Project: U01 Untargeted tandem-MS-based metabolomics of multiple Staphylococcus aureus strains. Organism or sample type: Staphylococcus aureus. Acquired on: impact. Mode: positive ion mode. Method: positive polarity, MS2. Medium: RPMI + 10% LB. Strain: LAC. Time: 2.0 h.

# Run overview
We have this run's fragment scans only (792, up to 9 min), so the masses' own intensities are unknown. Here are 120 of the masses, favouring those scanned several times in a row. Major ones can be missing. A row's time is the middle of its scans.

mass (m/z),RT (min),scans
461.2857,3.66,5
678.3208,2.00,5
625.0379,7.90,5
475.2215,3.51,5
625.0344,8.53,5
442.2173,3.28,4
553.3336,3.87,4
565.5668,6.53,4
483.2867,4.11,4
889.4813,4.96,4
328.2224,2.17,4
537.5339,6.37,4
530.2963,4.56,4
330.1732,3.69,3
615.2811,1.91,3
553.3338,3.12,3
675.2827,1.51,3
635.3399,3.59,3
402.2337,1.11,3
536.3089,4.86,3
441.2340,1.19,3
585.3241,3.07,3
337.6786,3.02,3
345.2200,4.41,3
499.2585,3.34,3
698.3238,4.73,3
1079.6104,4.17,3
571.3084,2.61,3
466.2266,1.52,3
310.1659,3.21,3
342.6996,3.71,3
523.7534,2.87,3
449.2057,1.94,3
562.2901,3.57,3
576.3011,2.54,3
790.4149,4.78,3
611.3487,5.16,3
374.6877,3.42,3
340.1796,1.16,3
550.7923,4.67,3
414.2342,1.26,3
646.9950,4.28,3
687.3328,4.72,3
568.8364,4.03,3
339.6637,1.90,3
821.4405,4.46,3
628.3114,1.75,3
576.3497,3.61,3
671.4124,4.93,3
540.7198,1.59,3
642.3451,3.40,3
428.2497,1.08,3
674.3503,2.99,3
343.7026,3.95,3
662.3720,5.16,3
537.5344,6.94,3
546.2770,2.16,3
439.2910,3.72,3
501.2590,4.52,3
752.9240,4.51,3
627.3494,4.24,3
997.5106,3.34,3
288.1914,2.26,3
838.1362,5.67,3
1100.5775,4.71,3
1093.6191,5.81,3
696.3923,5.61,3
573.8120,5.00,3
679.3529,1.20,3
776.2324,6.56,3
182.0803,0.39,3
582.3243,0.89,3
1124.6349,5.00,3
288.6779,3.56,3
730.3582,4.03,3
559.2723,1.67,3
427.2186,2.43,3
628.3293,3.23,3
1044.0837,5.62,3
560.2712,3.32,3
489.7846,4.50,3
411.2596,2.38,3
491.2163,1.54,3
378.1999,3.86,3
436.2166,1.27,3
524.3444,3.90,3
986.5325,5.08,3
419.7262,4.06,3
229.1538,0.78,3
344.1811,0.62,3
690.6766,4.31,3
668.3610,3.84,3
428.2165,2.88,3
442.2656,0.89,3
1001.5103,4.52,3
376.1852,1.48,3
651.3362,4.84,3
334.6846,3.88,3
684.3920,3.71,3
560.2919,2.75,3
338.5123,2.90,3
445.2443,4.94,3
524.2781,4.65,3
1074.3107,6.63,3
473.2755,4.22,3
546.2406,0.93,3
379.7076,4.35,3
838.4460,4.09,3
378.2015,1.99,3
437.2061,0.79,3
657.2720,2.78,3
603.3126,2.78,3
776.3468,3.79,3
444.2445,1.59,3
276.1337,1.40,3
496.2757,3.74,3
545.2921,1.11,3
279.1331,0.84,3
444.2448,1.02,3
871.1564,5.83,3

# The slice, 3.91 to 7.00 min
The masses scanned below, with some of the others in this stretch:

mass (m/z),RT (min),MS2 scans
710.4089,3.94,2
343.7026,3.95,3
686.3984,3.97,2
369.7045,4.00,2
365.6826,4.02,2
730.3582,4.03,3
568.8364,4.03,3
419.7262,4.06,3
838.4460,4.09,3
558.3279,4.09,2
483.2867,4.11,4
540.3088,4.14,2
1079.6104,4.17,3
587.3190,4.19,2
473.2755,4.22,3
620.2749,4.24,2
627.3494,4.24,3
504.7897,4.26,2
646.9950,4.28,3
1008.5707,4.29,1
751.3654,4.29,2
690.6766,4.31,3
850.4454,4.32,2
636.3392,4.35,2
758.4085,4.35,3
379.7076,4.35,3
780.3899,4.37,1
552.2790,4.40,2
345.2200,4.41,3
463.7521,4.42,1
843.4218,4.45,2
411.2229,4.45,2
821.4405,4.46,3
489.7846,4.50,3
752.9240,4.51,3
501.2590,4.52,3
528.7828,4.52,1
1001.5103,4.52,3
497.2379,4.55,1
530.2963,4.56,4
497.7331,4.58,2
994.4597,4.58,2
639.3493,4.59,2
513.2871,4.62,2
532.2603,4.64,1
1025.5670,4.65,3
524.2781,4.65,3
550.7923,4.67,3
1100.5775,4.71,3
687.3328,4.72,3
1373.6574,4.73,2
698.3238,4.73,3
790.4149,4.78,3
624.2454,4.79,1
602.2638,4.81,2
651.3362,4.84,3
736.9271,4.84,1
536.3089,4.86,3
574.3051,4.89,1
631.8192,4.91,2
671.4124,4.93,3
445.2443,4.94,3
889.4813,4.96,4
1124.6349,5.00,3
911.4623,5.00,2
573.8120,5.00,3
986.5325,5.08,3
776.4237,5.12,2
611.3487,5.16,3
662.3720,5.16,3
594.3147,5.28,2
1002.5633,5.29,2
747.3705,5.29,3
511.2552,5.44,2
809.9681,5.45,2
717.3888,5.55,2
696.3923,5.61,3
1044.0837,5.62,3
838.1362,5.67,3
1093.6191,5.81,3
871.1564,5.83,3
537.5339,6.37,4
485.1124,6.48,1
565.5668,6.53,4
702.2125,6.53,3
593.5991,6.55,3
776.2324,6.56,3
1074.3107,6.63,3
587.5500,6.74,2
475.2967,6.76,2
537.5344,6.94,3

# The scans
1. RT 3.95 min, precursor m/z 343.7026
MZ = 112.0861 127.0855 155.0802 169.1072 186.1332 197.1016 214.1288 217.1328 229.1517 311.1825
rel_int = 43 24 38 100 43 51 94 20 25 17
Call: No confident formula. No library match.

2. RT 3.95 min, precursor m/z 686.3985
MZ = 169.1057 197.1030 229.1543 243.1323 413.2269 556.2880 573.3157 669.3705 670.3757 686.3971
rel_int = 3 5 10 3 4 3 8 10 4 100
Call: Precursor loses NH3 to 669.3705. Assigned ions: 669.3705 C33H49N8O7+, 573.3157 C32H41N6O4+, 229.1543 C11H21N2O3+, 197.1030 C8H13N4O2+. Tentatively CCC(C)C(NC(=O)C1CCCN1C(=O)C(Cc1ccccc1)NC(=O)C1CCCN1C(=O)CNC(=O)C(N)CCCNC(=N)N)C(=O)O or a related isomer (C33H51N9O7, [M+H]+). Likely class: Polypeptides.

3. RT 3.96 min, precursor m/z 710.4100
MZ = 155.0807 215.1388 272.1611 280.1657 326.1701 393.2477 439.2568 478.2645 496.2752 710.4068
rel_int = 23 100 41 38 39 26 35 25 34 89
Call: Tentatively CC(C)CC(NC(=O)C(NC(=O)C1CCCN1C(=O)C(N)CCC(=O)O)C(C)C)C(=O)NCC(=O)N1CCCC1C(=O)NC(C(=O)O)C(C)C or a related isomer (C33H55N7O10, [M+H]+). Likely class: Polypeptides.

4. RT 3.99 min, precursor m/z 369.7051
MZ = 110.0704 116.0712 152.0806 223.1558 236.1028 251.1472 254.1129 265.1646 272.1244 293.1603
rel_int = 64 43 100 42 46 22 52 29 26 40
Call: Low-mass fragments fit 116.0712 C5H10NO2+. No confident formula. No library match.

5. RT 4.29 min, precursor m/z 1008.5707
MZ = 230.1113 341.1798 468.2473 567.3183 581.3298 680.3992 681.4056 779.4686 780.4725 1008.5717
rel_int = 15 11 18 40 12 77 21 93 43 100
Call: Tentatively CCC(C)C(NC(=O)C(CCC(=O)O)NC(=O)C(CC(C)C)NC(=O)C(CCC(N)=O)NC(=O)C1CCCN1C(=O)C(N)C(C)C)C(=O)NC(C(=O)N1CCCC1C(=O)NC(CC(N)=O)C(=O)O)C(C)C or a related isomer (C46H77N11O14, [M+H]+).

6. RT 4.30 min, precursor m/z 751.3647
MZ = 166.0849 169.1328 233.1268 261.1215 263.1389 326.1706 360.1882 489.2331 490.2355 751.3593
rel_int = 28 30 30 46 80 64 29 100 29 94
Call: Likely CC(C)C(NC(=O)C1CCCN1C(=O)C(N)Cc1ccc(O)cc1)C(=O)NC(CCC(=O)O)C(=O)N1CCCC1C(=O)NC(Cc1ccccc1)C(=O)O or a close isomer (C38H50N6O10, [M+H]+). Likely class: Carboxylic acids and derivatives.

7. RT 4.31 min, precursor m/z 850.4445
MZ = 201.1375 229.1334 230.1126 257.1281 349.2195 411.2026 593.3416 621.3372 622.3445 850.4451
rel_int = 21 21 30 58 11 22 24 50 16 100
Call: Ion formula probably C42H60N9O10+.

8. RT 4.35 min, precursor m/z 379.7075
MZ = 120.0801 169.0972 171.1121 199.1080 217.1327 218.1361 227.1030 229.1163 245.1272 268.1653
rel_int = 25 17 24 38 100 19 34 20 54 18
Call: Low-mass fragments fit 120.0801 C8H10N+. No confident formula. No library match.

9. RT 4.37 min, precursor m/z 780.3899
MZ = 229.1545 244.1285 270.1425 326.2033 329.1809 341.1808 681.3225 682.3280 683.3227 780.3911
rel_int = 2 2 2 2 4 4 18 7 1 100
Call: C37H55N7NaO10+; most likely C37H55N7O10 as [M+Na]+. No structure assigned. Likely class: Carboxylic acids and derivatives. Another ion of the same compound would help confirm this.

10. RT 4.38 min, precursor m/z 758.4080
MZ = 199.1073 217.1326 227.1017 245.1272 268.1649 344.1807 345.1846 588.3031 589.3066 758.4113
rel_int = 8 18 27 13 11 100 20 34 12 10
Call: Appears at about the same time as scan 9, and together they fit one molecule, C37H55N7O10, as [M+Na]+ there and [M+H]+ here. That would make the ion C37H56N7O10+.
Structure candidates for C37H55N7O10 [M+H]+, most likely first:
- CC(NC(=O)C(N)C(C)C)C(=O)N1CCCC1C(=O)NC(Cc1ccccc1)C(=O)N1CCCC1C(=O)NC(CCC(=O)O)C(=O)NC(C(=O)O)C(C)C (in silico) 22%
- not listed 78%

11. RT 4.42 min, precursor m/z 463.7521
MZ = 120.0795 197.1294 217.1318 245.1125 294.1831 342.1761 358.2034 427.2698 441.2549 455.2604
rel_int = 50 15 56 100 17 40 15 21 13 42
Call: No confident formula. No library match.

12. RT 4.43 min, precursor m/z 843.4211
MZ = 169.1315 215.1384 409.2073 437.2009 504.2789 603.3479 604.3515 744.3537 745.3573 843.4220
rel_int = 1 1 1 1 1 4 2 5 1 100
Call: C38H60N8NaO12+; most likely C38H60N8O12 as [M+Na]+. No structure assigned. Another ion of the same compound would help confirm this.

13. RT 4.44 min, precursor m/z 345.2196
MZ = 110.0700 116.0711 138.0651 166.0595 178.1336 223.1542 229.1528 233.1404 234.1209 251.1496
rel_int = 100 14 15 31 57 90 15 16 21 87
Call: Probably not a sample metabolite as such: magnesium adduct ion, MgC13H34N2O5Na+.

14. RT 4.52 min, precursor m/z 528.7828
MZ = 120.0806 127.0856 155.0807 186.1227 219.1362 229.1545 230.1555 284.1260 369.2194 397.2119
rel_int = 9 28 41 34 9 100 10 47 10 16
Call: Low-mass fragments fit 120.0806 C8H10N+. No confident formula. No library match.

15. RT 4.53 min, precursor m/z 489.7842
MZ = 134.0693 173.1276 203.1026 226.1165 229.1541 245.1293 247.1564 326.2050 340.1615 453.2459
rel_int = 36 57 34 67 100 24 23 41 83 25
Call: No confident formula. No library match.

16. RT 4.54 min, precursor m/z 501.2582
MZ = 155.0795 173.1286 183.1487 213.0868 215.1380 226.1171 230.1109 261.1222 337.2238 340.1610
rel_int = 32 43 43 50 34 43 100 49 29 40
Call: No confident formula. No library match.

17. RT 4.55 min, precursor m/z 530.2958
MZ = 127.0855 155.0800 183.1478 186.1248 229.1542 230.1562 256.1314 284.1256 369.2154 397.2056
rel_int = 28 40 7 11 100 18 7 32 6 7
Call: Assigned product ions: 284.1256 C17H18NO3+, 229.1542 C11H21N2O3+, 155.0800 C7H11N2O2+, 127.0855 C6H11N2O+. Tentatively CCC(C)C(NC(=O)C1CCCN1C(=O)C(Cc1ccccc1)NC(=O)C1CCCN1C(=O)CN)C(=O)O or a related isomer (C27H39N5O6, [M+H]+). Likely class: Polypeptides.
Structure candidates for C27H39N5O6 [M+H]+, most likely first:
- CCC(C)C(NC(=O)C1CCCN1C(=O)C(Cc1ccccc1)NC(=O)C1CCCN1C(=O)CN)C(=O)O 29%
- CC(C)CC(NC(=O)C1CCCN1C(=O)C(Cc1ccccc1)NC(=O)C1CCCN1C(=O)CN)C(=O)O 17%
- not listed 54%

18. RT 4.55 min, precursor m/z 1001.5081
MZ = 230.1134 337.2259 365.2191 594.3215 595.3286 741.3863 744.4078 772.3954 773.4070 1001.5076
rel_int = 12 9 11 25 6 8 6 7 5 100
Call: Tentatively CCC(C)C(NC(=O)C1CCCN1C(=O)CNC(=O)C1CCCN1C(=O)C(Cc1ccccc1)NC(=O)C1CCCN1C(=O)C(N)Cc1ccc(O)cc1)C(=O)N1CCCC1C(=O)NC(CC(N)=O)C(=O)O or a related isomer (C50H68N10O12, [M+H]+). Likely class: Carboxylic acids and derivatives.
Structure candidates for C50H68N10O12 [M+H]+, most likely first:
- CCC(C)C(NC(=O)C1CCCN1C(=O)CNC(=O)C1CCCN1C(=O)C(Cc1ccccc1)NC(=O)C1CCCN1C(=O)C(N)Cc1ccc(O)cc1)C(=O)N1CCCC1C(=O)NC(CC(N)=O)C(=O)O 38%
- not listed 62%

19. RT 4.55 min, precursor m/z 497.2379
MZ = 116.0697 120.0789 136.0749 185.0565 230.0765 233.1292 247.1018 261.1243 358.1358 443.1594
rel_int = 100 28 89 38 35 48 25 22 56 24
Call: Low-mass fragments fit 116.0697 C5H10NO2+. No confident formula. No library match.

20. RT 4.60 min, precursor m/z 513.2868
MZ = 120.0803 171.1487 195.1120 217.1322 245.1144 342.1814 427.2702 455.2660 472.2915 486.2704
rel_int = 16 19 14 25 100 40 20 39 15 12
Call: Precursor loses HCN to 486.2704. Low-mass fragments fit 120.0803 C8H10N+. No confident formula. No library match.

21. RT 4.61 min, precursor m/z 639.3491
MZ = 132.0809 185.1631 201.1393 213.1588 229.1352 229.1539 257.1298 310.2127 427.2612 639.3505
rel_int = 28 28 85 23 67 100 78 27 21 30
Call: C33H47N6O7+; most likely C33H46N6O7 as [M+H]+. No structure assigned. A better scan would help confirm this.

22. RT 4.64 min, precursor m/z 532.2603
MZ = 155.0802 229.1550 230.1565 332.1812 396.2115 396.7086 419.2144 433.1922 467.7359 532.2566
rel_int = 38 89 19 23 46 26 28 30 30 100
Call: No confident formula. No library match.

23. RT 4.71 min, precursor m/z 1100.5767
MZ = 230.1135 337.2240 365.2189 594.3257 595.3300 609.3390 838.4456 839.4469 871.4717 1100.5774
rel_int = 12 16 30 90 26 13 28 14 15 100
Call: Ion formula C55H78N11O13+; adduct and structure open. Likely class: Carboxylic acids and derivatives.

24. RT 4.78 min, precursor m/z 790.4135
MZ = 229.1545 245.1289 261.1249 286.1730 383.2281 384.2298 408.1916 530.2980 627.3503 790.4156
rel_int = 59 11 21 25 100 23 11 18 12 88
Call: Likely CCC(C)C(NC(=O)C1CCCN1C(=O)CNC(=O)C1CCCN1C(=O)C(Cc1ccccc1)NC(=O)C1CCCN1C(=O)C(N)Cc1ccc(O)cc1)C(=O)O or a close isomer (C41H55N7O9, [M+H]+).

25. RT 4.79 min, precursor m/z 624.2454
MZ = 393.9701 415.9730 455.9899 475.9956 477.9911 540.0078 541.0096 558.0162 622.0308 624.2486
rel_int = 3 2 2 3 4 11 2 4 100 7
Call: Ion formula C29H39N5NaO7S+; adduct and structure open. Another ion of the same compound would help confirm this. Some main peaks are unassigned, so the spectrum may be mixed.

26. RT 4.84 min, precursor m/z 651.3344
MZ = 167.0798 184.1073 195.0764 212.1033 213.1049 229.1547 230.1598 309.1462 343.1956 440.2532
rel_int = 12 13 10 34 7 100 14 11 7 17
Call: C30H47N6O10+; most likely C30H46N6O10 as [M+H]+. No structure assigned. A better scan would help confirm this.

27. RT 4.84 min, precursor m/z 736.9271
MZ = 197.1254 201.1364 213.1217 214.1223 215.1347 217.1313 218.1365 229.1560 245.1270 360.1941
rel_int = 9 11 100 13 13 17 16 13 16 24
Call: No confident formula. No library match.

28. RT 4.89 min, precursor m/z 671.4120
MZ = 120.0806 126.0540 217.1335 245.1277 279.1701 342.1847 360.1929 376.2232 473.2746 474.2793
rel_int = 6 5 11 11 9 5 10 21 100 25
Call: Tentatively CC(C)CC(NC(=O)C(Cc1ccccc1)NC(=O)C1CCCN1C(=O)C1CCCN1C(=O)C(NC(=O)C(N)C(C)C)C(C)C)C(=O)O or a related isomer (C35H54N6O7, [M+H]+). Likely class: Polypeptides.

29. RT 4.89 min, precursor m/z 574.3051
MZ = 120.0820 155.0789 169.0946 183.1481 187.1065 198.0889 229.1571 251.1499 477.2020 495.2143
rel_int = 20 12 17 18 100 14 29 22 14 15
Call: Ion formula probably C25H44N5O10+. The call may need more than this one scan.

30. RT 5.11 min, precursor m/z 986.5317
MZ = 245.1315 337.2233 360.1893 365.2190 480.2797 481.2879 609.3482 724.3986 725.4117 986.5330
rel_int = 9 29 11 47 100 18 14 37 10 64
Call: C51H72N9O11+; most likely C51H71N9O11 as [M+H]+. No structure assigned. Likely class: Carboxylic acids and derivatives.
Structure candidates for C51H71N9O11 [M+H]+, most likely first:
- CCC(C)C(NC(=O)C1CCCN1C(=O)CNC(=O)C1CCCN1C(=O)C(Cc1ccccc1)NC(=O)C1CCCN1C(=O)C(Cc1ccc(O)cc1)NC(=O)C(N)C(C)C)C(=O)N1CCCC1C(=O)O 52%
- CC(C)CC(NC(=O)C1CCCN1C(=O)CNC(=O)C1CCCN1C(=O)C(Cc1ccccc1)NC(=O)C1CCCN1C(=O)C(Cc1ccc(O)cc1)NC(=O)C(N)C(C)C)C(=O)N1CCCC1C(=O)O (in silico) 3%
- not listed 45%

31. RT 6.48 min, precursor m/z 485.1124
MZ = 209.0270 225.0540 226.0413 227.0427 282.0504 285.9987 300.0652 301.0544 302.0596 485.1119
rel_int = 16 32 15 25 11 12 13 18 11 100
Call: Likely siloxane background ion.

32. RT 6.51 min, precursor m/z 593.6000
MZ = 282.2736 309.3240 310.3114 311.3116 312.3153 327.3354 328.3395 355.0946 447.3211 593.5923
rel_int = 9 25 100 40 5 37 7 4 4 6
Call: Ion formula probably C38H77N2O2+. A better scan would help confirm this.

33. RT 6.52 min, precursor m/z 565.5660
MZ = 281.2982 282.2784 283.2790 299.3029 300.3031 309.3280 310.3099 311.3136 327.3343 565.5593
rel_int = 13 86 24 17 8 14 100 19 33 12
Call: Likely N-[2-(hexadecanoylamino)ethyl]octadecanamide, CCCCCCCCCCCCCCCCCC(=O)NCCNC(=O)CCCCCCCCCCCCCCC or a close isomer (C36H72N2O2, [M+H]+). Likely class: Fatty Acyls.

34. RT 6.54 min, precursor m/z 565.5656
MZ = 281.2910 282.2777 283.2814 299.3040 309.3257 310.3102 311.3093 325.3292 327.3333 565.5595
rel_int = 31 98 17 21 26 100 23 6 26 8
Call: Likely N-[2-(hexadecanoylamino)ethyl]octadecanamide, CCCCCCCCCCCCCCCCCC(=O)NCCNC(=O)CCCCCCCCCCCCCCC or a close isomer (C36H72N2O2, [M+H]+). Likely class: Fatty Acyls.

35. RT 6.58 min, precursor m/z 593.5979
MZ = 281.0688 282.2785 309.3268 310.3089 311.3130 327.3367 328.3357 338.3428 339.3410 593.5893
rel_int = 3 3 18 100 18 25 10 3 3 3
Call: Peaks explained: 327.3367 C20H43N2O+, 310.3089 C20H40NO+, 309.3268 C20H41N2+. Likely CCCCCCCCCCCCCCCCCC(=O)NCCNC(=O)CCCCCCCCCCCCCCCCC or a close isomer (C38H76N2O2, [M+H]+). Likely class: Fatty Acyls.

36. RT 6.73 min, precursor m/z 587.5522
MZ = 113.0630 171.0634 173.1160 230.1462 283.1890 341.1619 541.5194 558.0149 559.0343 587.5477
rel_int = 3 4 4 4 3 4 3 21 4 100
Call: Ion formula C36H72N2NaO2+; adduct and structure open. Another ion of the same compound would help confirm this.

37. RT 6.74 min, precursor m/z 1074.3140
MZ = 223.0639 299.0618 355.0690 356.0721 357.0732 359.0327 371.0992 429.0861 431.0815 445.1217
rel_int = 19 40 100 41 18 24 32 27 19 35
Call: Likely siloxane background ion.

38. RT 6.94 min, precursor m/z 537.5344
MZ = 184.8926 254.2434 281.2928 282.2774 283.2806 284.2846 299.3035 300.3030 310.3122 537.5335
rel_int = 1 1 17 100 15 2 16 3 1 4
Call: Tentatively N-[2-(hexadecanoylamino)ethyl]hexadecanamide, CCCCCCCCCCCCCCCC(=O)NCCNC(=O)CCCCCCCCCCCCCCC or a related isomer (C34H68N2O2, [M+H]+). Likely class: Fatty Acyls.

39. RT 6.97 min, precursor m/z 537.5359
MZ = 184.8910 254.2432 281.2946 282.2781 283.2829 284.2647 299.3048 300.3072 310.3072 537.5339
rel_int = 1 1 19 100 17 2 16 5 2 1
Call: Tentatively N-[2-(hexadecanoylamino)ethyl]hexadecanamide, CCCCCCCCCCCCCCCC(=O)NCCNC(=O)CCCCCCCCCCCCCCC or a related isomer (C34H68N2O2, [M+H]+). Likely class: Fatty Acyls.

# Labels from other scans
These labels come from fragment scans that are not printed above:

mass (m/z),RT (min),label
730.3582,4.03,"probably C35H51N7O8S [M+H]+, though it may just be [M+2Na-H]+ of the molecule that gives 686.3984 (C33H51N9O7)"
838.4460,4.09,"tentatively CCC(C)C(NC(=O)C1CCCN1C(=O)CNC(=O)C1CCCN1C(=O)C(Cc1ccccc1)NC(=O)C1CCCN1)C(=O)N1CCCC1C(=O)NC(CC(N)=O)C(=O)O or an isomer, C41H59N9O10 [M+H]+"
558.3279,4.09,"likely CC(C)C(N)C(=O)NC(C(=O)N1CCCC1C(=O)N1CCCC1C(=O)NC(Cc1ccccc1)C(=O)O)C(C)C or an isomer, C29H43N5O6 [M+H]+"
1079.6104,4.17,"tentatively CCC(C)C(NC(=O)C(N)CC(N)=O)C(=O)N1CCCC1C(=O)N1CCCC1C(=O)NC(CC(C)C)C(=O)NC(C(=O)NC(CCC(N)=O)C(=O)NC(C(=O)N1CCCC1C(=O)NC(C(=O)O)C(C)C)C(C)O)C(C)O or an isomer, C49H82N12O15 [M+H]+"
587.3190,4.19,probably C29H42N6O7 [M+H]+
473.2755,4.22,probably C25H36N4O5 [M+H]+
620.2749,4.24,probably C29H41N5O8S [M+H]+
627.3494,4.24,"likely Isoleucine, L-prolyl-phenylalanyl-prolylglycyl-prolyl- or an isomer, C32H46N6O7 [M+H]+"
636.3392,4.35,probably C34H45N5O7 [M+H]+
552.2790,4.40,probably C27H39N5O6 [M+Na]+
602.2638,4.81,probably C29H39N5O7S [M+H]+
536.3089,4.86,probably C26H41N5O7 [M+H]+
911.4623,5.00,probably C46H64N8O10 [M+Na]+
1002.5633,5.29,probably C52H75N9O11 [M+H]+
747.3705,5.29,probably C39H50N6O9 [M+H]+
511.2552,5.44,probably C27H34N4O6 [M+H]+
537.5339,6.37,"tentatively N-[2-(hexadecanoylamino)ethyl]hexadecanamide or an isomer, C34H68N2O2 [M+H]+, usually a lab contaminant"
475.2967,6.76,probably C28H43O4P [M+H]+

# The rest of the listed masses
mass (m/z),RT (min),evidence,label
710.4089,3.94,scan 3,"tentatively CC(C)CC(NC(=O)C(NC(=O)C1CCCN1C(=O)C(N)CCC(=O)O)C(C)C)C(=O)NCC(=O)N1CCCC1C(=O)NC(C(=O)O)C(C)C or an isomer, C33H55N7O10 [M+H]+"
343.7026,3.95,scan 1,unlabelled
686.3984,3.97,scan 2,"tentatively CCC(C)C(NC(=O)C1CCCN1C(=O)C(Cc1ccccc1)NC(=O)C1CCCN1C(=O)CNC(=O)C(N)CCCNC(=N)N)C(=O)O or an isomer, C33H51N9O7 [M+H]+"
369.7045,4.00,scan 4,unlabelled
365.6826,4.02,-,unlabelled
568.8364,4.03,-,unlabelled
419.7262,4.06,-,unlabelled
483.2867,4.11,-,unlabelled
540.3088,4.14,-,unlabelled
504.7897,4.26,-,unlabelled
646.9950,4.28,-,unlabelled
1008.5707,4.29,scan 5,"tentatively CCC(C)C(NC(=O)C(CCC(=O)O)NC(=O)C(CC(C)C)NC(=O)C(CCC(N)=O)NC(=O)C1CCCN1C(=O)C(N)C(C)C)C(=O)NC(C(=O)N1CCCC1C(=O)NC(CC(N)=O)C(=O)O)C(C)C or an isomer, C46H77N11O14 [M+H]+"
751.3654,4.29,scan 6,"likely CC(C)C(NC(=O)C1CCCN1C(=O)C(N)Cc1ccc(O)cc1)C(=O)NC(CCC(=O)O)C(=O)N1CCCC1C(=O)NC(Cc1ccccc1)C(=O)O or an isomer, C38H50N6O10 [M+H]+"
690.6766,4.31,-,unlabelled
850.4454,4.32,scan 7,tentatively C42H60N9O10+
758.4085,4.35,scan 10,probably C37H55N7O10 [M+H]+
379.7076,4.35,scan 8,unlabelled
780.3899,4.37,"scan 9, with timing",probably [M+Na]+ of the molecule that gives 758.4085 (C37H55N7O10)
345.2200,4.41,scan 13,probably a magnesium adduct ion
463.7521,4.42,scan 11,unlabelled
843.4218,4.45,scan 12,probably C38H60N8O12 [M+Na]+
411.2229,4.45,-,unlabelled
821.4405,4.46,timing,probably [M+H]+ of the molecule that gives 843.4218 (C38H60N8O12)
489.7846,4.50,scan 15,unlabelled
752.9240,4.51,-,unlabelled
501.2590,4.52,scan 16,unlabelled
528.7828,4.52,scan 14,unlabelled
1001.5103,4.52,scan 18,"tentatively CCC(C)C(NC(=O)C1CCCN1C(=O)CNC(=O)C1CCCN1C(=O)C(Cc1ccccc1)NC(=O)C1CCCN1C(=O)C(N)Cc1ccc(O)cc1)C(=O)N1CCCC1C(=O)NC(CC(N)=O)C(=O)O or an isomer, C50H68N10O12 [M+H]+"
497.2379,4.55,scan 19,unlabelled
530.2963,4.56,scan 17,"tentatively CCC(C)C(NC(=O)C1CCCN1C(=O)C(Cc1ccccc1)NC(=O)C1CCCN1C(=O)CN)C(=O)O or an isomer, C27H39N5O6 [M+H]+"
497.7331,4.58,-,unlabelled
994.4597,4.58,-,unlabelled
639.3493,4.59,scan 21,probably C33H46N6O7 [M+H]+
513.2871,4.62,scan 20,unlabelled
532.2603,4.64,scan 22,unlabelled
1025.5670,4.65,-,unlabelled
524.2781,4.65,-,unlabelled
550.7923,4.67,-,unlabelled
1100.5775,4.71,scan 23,C55H78N11O13+
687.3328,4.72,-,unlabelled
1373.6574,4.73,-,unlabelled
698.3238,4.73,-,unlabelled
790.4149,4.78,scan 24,"likely CCC(C)C(NC(=O)C1CCCN1C(=O)CNC(=O)C1CCCN1C(=O)C(Cc1ccccc1)NC(=O)C1CCCN1C(=O)C(N)Cc1ccc(O)cc1)C(=O)O or an isomer, C41H55N7O9 [M+H]+"
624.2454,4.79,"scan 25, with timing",probably [M+Na]+ of the molecule that gives 602.2638 (C29H39N5O7S)
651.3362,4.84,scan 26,probably C30H46N6O10 [M+H]+
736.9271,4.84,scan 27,unlabelled
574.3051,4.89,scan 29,tentatively C25H44N5O10+
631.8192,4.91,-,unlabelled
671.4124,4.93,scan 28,"tentatively CC(C)CC(NC(=O)C(Cc1ccccc1)NC(=O)C1CCCN1C(=O)C1CCCN1C(=O)C(NC(=O)C(N)C(C)C)C(C)C)C(=O)O or an isomer, C35H54N6O7 [M+H]+"
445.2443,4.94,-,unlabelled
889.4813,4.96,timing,probably [M+H]+ of the molecule that gives 911.4623 (C46H64N8O10)
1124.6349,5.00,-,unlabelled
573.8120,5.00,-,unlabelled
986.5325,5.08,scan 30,probably C51H71N9O11 [M+H]+
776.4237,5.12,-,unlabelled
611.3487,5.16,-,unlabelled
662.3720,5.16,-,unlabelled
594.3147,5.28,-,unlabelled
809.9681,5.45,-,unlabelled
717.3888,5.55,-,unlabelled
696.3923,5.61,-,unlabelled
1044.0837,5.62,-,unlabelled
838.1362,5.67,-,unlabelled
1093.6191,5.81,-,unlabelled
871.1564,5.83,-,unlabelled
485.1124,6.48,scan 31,probably a siloxane background ion
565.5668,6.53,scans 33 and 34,"likely N-[2-(hexadecanoylamino)ethyl]octadecanamide or an isomer, C36H72N2O2 [M+H]+, usually a lab contaminant"
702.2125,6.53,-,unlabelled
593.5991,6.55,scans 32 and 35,"likely CCCCCCCCCCCCCCCCCC(=O)NCCNC(=O)CCCCCCCCCCCCCCCCC or an isomer, C38H76N2O2 [M+H]+, usually a lab contaminant"
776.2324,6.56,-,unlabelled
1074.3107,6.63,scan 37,probably a siloxane background ion
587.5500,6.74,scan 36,probably C36H72N2NaO2+
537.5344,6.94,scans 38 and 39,"tentatively N-[2-(hexadecanoylamino)ethyl]hexadecanamide or an isomer, C34H68N2O2 [M+H]+, usually a lab contaminant"

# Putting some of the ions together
- At 4.35 min, 2 masses probably come from one molecule, C37H55N7O10: 758.4085 [M+H]+ and 780.3899 [M+Na]+.
- At 4.45 min, 2 masses probably come from one molecule, C38H60N8O12: 843.4218 [M+Na]+ and 821.4405 [M+H]+.
- At 4.81 min, 2 masses probably come from one molecule, C29H39N5O7S: 602.2638 [M+H]+ and 624.2454 [M+Na]+.
- At 5.00 min, 2 masses probably come from one molecule, C46H64N8O10: 911.4623 [M+Na]+ and 889.4813 [M+H]+.